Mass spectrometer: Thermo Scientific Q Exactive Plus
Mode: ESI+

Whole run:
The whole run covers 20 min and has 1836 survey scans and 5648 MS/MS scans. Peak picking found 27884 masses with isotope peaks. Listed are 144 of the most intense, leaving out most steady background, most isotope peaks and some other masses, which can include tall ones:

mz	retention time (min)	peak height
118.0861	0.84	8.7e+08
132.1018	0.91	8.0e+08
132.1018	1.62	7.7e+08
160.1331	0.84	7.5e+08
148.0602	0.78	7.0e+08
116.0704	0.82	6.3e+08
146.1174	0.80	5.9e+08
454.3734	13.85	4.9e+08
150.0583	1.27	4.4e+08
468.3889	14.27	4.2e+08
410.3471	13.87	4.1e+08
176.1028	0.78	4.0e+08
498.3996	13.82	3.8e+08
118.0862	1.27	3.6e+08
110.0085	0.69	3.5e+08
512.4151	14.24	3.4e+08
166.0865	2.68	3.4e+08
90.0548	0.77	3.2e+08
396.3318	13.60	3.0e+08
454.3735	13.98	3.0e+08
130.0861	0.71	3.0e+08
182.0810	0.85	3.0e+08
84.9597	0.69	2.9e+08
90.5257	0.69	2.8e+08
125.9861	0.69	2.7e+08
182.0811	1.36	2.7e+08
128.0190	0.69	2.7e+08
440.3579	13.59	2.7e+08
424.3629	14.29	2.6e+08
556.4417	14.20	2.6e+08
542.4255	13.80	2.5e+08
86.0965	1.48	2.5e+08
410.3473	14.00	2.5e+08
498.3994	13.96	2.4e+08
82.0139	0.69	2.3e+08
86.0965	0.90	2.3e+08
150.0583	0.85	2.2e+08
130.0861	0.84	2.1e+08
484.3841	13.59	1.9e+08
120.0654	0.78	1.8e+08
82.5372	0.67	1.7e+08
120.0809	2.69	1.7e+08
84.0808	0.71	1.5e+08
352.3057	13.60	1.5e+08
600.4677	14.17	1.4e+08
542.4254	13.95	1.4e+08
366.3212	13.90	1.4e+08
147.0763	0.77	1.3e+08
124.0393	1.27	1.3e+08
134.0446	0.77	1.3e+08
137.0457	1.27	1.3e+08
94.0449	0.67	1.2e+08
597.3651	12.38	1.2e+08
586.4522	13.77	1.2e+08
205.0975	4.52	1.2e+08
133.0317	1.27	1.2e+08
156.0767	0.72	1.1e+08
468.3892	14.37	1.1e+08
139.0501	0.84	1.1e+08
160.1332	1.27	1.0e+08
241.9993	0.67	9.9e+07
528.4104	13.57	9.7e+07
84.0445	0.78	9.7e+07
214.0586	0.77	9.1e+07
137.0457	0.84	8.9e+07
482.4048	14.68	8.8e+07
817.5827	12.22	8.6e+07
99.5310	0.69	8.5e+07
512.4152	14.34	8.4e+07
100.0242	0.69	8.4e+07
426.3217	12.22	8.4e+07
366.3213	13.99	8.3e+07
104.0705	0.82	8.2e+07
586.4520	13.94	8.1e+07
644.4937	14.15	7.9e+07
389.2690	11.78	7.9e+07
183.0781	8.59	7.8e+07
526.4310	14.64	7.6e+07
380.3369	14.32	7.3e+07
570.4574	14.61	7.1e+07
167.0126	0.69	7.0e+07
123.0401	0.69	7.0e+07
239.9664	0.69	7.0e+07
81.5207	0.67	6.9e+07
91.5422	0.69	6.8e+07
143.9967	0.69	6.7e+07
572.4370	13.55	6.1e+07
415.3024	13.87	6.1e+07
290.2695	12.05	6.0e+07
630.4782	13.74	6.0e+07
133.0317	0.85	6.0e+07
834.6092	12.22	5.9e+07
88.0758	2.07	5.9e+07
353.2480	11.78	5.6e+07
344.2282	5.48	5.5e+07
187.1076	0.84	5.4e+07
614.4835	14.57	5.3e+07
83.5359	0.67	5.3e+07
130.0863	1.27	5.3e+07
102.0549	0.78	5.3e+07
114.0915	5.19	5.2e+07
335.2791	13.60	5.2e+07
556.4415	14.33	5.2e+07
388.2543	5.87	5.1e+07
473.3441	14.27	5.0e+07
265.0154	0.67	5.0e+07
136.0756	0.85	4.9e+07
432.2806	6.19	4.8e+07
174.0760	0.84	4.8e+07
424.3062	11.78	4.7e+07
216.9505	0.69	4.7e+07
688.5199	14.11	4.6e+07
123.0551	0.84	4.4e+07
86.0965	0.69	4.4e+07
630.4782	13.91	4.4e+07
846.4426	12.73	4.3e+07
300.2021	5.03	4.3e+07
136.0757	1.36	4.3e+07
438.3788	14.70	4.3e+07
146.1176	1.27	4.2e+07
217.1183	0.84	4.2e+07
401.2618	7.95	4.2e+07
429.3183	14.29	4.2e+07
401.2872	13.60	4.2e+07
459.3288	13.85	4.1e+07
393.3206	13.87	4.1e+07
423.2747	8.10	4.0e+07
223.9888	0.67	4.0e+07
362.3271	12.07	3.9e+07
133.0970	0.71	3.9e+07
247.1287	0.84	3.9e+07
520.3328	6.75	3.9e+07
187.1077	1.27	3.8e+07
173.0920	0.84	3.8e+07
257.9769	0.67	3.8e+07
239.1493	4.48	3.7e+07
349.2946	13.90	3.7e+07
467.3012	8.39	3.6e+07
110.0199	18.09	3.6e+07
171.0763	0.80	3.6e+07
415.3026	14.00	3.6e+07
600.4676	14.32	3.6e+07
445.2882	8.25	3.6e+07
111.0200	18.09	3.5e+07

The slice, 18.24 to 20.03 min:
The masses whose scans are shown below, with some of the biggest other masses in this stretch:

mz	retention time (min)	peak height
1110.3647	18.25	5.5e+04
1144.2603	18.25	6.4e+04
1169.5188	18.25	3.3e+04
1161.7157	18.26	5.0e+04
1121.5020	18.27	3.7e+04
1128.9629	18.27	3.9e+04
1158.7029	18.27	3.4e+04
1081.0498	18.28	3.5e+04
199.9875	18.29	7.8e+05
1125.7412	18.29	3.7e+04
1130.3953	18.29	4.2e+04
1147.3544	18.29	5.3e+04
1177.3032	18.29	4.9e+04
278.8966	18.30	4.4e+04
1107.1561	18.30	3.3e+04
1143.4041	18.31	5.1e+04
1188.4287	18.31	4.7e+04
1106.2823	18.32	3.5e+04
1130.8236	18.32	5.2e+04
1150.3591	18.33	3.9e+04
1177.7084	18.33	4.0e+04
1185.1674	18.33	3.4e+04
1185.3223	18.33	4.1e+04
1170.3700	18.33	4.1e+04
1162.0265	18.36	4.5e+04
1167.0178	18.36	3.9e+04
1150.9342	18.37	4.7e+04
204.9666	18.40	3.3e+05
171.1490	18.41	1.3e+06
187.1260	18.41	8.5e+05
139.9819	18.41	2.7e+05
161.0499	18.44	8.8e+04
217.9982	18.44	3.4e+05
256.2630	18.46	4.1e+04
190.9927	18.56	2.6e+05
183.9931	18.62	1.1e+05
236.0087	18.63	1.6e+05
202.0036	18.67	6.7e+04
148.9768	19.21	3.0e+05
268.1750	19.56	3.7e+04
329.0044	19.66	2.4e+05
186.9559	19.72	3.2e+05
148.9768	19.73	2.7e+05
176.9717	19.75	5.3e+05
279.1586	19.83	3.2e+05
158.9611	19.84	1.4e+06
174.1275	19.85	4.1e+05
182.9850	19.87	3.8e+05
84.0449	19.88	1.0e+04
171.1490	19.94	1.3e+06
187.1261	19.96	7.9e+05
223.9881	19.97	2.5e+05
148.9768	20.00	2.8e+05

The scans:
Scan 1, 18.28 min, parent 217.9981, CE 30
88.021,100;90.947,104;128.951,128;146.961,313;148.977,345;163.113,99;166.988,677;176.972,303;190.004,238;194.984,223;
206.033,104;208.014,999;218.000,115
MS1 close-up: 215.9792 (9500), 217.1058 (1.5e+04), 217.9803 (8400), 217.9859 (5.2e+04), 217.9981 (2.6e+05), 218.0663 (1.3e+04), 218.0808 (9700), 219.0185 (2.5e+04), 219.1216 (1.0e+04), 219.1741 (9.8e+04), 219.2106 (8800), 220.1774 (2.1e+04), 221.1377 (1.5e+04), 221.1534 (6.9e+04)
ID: Likely inorganic or metal-containing ion. Confidence 0.80.

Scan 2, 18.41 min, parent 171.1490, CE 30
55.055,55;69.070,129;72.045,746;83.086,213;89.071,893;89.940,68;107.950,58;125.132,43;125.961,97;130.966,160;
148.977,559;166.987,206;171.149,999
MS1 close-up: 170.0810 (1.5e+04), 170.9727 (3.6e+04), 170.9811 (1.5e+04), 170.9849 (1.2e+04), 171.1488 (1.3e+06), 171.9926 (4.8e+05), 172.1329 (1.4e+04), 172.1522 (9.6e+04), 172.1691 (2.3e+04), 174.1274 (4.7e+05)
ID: Tentatively 3-Cyclohexyl-1,1-dimethylurea, CN(C)C(=O)NC1CCCCC1 or a related isomer (C9H18N2O, [M+H]+). Confidence 0.55.
Possible structures for C9H18N2O [M+H]+ (probability): 3-Cyclohexyl-1,1-dimethylurea, CN(C)C(=O)NC1CCCCC1 (0.47) | other (0.53)

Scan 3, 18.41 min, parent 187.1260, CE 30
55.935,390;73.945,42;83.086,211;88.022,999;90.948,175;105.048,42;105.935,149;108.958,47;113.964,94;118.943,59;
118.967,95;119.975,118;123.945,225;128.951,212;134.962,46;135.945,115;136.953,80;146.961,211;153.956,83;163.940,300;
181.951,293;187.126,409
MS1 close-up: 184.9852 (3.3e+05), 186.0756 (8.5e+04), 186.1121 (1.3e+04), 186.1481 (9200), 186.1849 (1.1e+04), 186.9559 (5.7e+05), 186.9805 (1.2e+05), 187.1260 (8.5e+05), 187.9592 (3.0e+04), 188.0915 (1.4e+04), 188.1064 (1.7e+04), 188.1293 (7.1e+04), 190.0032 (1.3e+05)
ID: The ion is C9H19N2S+. This scan alone may not settle the call. Some main peaks are unassigned, so the spectrum may be mixed.

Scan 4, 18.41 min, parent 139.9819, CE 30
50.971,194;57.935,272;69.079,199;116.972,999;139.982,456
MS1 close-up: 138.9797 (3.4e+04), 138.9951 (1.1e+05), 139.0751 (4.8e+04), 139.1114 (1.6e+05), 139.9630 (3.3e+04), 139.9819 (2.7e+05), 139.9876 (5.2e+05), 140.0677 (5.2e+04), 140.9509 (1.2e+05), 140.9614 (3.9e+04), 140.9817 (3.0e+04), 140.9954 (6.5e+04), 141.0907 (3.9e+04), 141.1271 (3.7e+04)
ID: Likely inorganic or metal-containing ion. Confidence 0.65. The spectrum may be mixed.

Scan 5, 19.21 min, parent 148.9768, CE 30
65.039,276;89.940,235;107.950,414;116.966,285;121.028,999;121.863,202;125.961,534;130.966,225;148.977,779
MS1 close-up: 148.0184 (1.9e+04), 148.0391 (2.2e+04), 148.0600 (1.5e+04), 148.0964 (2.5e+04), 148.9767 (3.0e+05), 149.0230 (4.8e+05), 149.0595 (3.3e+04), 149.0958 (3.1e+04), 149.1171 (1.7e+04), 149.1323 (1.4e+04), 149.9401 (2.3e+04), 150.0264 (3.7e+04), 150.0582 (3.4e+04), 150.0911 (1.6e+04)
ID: Likely inorganic or metal-containing ion. Confidence 0.80. The spectrum may be mixed.

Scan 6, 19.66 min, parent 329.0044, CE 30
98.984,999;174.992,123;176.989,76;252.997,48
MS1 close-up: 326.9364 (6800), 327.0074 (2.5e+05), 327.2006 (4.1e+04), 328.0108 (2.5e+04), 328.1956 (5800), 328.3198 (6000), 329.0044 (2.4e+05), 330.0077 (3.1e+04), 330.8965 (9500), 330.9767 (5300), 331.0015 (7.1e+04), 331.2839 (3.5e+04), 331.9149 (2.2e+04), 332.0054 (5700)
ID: Likely formula C10H14N2O4S2 ([M+K]+, ion C10H14KN2O4S2+). Confidence 1.00. Likely class: Benzene and substituted derivatives.

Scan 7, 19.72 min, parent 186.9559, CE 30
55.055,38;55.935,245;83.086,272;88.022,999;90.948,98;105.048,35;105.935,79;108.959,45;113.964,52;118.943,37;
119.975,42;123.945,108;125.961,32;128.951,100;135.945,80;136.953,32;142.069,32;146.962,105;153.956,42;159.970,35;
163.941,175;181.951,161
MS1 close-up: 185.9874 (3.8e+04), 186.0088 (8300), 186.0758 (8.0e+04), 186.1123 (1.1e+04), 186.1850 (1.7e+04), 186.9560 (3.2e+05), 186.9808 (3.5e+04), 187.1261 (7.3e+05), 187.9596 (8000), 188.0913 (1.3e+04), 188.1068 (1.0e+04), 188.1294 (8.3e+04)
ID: Likely inorganic or metal-containing ion. Confidence 0.80. The spectrum may be mixed.

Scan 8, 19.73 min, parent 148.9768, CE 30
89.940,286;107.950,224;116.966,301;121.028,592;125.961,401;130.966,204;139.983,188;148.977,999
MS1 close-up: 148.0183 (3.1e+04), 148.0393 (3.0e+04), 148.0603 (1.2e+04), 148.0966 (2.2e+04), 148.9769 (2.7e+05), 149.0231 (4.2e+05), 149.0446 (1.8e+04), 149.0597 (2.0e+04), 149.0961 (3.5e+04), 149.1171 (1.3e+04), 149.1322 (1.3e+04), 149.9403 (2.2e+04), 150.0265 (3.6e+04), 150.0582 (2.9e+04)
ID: Likely inorganic or metal-containing ion. Confidence 0.80. The spectrum may be mixed.

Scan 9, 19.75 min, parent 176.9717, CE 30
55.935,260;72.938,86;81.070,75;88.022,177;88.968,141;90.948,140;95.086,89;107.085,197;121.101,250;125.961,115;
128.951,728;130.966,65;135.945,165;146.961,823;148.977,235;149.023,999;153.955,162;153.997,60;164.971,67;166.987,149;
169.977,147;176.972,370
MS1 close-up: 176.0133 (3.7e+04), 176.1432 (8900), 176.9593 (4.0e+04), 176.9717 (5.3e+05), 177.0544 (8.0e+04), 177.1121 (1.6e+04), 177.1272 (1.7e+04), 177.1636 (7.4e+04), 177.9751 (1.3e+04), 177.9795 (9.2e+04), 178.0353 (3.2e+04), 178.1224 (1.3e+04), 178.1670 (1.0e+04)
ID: Likely inorganic or metal-containing ion. Confidence 0.80.

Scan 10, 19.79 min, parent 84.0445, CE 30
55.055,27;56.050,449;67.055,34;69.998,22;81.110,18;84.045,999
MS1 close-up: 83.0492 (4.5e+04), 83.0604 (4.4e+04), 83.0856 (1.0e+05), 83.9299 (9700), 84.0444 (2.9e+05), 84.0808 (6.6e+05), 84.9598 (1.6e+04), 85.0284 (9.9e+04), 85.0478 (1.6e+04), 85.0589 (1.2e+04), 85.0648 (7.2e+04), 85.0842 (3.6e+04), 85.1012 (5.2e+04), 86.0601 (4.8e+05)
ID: Precursor loses CO to 56.050. Likely formula C4H5NO ([M+H]+, ion C4H6NO+). Confidence 0.80. The spectrum may be mixed.

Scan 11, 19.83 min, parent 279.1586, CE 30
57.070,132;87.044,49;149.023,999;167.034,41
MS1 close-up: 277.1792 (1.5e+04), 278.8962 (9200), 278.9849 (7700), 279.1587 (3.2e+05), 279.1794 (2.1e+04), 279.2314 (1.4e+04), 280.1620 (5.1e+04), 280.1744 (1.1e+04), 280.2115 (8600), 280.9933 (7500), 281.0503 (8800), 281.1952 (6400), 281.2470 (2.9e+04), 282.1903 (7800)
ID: Tentatively MEHP, CCCCC(CC)COC(=O)c1ccccc1C(=O)O or a related isomer (C16H22O4, [M+H]+). Confidence 0.65.
Possible structures for C16H22O4 [M+H]+ (probability): MEHP, CCCCC(CC)COC(=O)c1ccccc1C(=O)O (0.34) | Octyl hydrogen phthalate, CCCCCCCCOC(=O)c1ccccc1C(=O)O (0.04) | other (0.62)

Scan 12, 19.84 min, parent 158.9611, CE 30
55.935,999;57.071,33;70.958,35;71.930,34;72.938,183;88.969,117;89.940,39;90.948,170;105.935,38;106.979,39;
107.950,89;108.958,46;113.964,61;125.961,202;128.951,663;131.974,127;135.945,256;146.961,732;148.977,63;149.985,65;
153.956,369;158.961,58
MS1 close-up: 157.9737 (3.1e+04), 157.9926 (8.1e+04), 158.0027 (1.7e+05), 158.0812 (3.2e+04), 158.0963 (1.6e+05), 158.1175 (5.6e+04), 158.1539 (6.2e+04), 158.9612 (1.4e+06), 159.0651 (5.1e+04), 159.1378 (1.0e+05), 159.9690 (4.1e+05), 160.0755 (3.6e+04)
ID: Likely inorganic or metal-containing ion. Confidence 0.80.

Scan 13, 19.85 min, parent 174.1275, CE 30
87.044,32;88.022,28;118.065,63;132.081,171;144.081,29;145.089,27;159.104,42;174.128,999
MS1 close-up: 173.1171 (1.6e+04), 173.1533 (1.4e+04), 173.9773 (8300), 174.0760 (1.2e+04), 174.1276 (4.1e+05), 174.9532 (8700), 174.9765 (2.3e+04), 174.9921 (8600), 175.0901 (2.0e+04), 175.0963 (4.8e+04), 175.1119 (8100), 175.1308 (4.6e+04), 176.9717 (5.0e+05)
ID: Precursor loses C3H6 to 132.081, C4H8 to 118.065. Likely 2,2,4-Trimethyl-1,2-dihydroquinoline, CC1=CC(C)(C)Nc2ccccc21 or a close isomer (C12H15N, [M+H]+). Confidence 0.88. Likely class: Quinolines and derivatives.
Possible structures for C12H15N [M+H]+ (probability): 2,2,4-Trimethyl-1,2-dihydroquinoline, CC1=CC(C)(C)Nc2ccccc21 (0.47) | other (0.53)

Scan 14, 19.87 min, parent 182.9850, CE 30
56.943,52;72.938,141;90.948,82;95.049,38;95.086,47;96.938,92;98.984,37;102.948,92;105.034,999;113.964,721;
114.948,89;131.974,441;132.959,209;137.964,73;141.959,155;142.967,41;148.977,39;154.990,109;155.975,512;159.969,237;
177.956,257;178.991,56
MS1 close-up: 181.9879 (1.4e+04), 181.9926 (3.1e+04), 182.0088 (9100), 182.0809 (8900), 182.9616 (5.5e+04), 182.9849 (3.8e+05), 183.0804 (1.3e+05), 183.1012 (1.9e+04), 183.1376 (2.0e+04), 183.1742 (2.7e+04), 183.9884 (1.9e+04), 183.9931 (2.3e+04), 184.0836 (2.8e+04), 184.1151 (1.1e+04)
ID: Likely inorganic or metal-containing ion. Confidence 0.80.

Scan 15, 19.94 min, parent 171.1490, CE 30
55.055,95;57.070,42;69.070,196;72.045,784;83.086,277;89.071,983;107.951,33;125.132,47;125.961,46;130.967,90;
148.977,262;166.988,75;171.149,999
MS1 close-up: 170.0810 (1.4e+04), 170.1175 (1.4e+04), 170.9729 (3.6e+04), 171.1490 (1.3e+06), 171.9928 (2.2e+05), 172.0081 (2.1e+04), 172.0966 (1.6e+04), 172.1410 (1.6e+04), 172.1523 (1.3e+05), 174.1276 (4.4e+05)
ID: Likely formula C9H18N2O ([M+H]+, ion C9H19N2O+). Confidence 0.87.
Possible structures for C9H18N2O [M+H]+ (probability): 3-Cyclohexyl-1,1-dimethylurea, CN(C)C(=O)NC1CCCCC1 (0.49) | other (0.51)

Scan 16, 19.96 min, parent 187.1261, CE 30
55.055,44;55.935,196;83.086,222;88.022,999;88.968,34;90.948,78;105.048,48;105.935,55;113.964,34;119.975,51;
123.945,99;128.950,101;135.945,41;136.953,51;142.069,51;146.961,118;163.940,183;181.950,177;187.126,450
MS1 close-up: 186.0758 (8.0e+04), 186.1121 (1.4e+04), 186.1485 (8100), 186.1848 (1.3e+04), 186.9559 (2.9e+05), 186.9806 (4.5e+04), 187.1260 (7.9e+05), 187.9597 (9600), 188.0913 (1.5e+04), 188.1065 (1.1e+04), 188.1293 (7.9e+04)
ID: Tentatively 3-cyclohexyl-1,1-dimethylthiourea, CN(C)C(=S)NC1CCCCC1 or a related isomer (C9H18N2S, [M+H]+). Confidence 0.52.
Possible structures for C9H18N2S [M+H]+ (probability): 3-cyclohexyl-1,1-dimethylthiourea, CN(C)C(=S)NC1CCCCC1 (0.35) | other (0.65)

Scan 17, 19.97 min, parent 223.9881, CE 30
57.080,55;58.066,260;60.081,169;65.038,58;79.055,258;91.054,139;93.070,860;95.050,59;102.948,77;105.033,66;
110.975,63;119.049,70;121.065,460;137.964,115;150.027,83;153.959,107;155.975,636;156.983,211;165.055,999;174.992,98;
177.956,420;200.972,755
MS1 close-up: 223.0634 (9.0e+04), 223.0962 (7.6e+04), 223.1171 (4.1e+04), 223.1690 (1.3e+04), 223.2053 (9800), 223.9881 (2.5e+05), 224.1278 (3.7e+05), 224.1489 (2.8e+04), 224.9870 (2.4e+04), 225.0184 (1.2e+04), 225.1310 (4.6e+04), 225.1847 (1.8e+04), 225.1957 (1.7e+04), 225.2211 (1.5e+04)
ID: Not annotated. The spectrum may be mixed.

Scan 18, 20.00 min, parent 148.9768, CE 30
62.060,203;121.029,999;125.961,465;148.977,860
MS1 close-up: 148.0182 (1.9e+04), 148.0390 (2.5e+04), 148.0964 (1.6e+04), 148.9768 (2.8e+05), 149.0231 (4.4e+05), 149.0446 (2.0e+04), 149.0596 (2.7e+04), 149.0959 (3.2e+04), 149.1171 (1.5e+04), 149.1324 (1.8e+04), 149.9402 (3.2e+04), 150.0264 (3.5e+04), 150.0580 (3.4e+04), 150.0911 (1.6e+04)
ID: Likely inorganic or metal-containing ion. This scan alone may not settle the call. Confidence 0.78. The spectrum may be mixed.

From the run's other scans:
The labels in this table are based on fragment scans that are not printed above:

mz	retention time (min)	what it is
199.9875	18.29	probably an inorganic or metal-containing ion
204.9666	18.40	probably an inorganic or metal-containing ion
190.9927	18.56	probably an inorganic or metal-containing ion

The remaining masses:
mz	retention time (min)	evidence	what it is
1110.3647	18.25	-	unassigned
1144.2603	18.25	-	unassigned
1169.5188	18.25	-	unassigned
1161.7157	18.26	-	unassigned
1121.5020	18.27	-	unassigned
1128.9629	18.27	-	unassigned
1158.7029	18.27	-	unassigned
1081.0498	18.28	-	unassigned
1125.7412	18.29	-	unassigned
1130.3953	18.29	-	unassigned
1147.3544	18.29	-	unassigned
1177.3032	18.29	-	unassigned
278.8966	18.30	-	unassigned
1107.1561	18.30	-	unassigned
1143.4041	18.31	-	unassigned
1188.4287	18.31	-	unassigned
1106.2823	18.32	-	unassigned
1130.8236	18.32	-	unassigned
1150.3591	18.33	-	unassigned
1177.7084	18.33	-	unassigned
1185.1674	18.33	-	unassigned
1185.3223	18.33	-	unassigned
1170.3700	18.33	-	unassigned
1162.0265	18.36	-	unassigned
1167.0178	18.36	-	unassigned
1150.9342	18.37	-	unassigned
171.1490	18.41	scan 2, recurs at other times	tentatively 3-Cyclohexyl-1,1-dimethylurea or an isomer, C9H18N2O [M+H]+ (perhaps background, or a peak's tail)
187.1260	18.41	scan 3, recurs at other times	probably C9H19N2S+ (the spectrum may be mixed) (perhaps background, or a peak's tail)
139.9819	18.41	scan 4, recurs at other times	probably an inorganic or metal-containing ion (perhaps background, or a peak's tail)
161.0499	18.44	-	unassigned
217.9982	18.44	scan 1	probably an inorganic or metal-containing ion
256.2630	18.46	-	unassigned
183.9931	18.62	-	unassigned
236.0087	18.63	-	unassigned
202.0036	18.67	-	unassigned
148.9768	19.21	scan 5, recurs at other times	probably an inorganic or metal-containing ion (perhaps background, or a peak's tail)
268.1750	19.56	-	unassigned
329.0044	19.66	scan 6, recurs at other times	probably C10H14N2O4S2 [M+K]+ (perhaps background, or a peak's tail)
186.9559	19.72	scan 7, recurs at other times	probably an inorganic or metal-containing ion (perhaps background, or a peak's tail)
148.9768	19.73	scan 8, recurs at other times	probably an inorganic or metal-containing ion (perhaps background, or a peak's tail)
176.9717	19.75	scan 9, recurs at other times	probably an inorganic or metal-containing ion (perhaps background, or a peak's tail)
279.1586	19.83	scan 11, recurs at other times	tentatively MEHP or an isomer, C16H22O4 [M+H]+, usually a lab contaminant (perhaps background, or a peak's tail)
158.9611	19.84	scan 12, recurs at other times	probably an inorganic or metal-containing ion (perhaps background, or a peak's tail)
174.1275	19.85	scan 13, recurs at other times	likely 2,2,4-Trimethyl-1,2-dihydroquinoline or an isomer, C12H15N [M+H]+, usually a lab contaminant (perhaps background, or a peak's tail)
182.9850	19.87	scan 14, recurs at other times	probably an inorganic or metal-containing ion (perhaps background, or a peak's tail)
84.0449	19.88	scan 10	probably C4H5NO [M+H]+ (the spectrum may be mixed)
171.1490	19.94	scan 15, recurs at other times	probably C9H18N2O [M+H]+ (perhaps background, or a peak's tail)
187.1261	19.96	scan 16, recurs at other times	tentatively 3-cyclohexyl-1,1-dimethylthiourea or an isomer, C9H18N2S [M+H]+ (perhaps background, or a peak's tail)
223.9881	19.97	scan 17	unassigned
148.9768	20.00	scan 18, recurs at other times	probably an inorganic or metal-containing ion (perhaps background, or a peak's tail)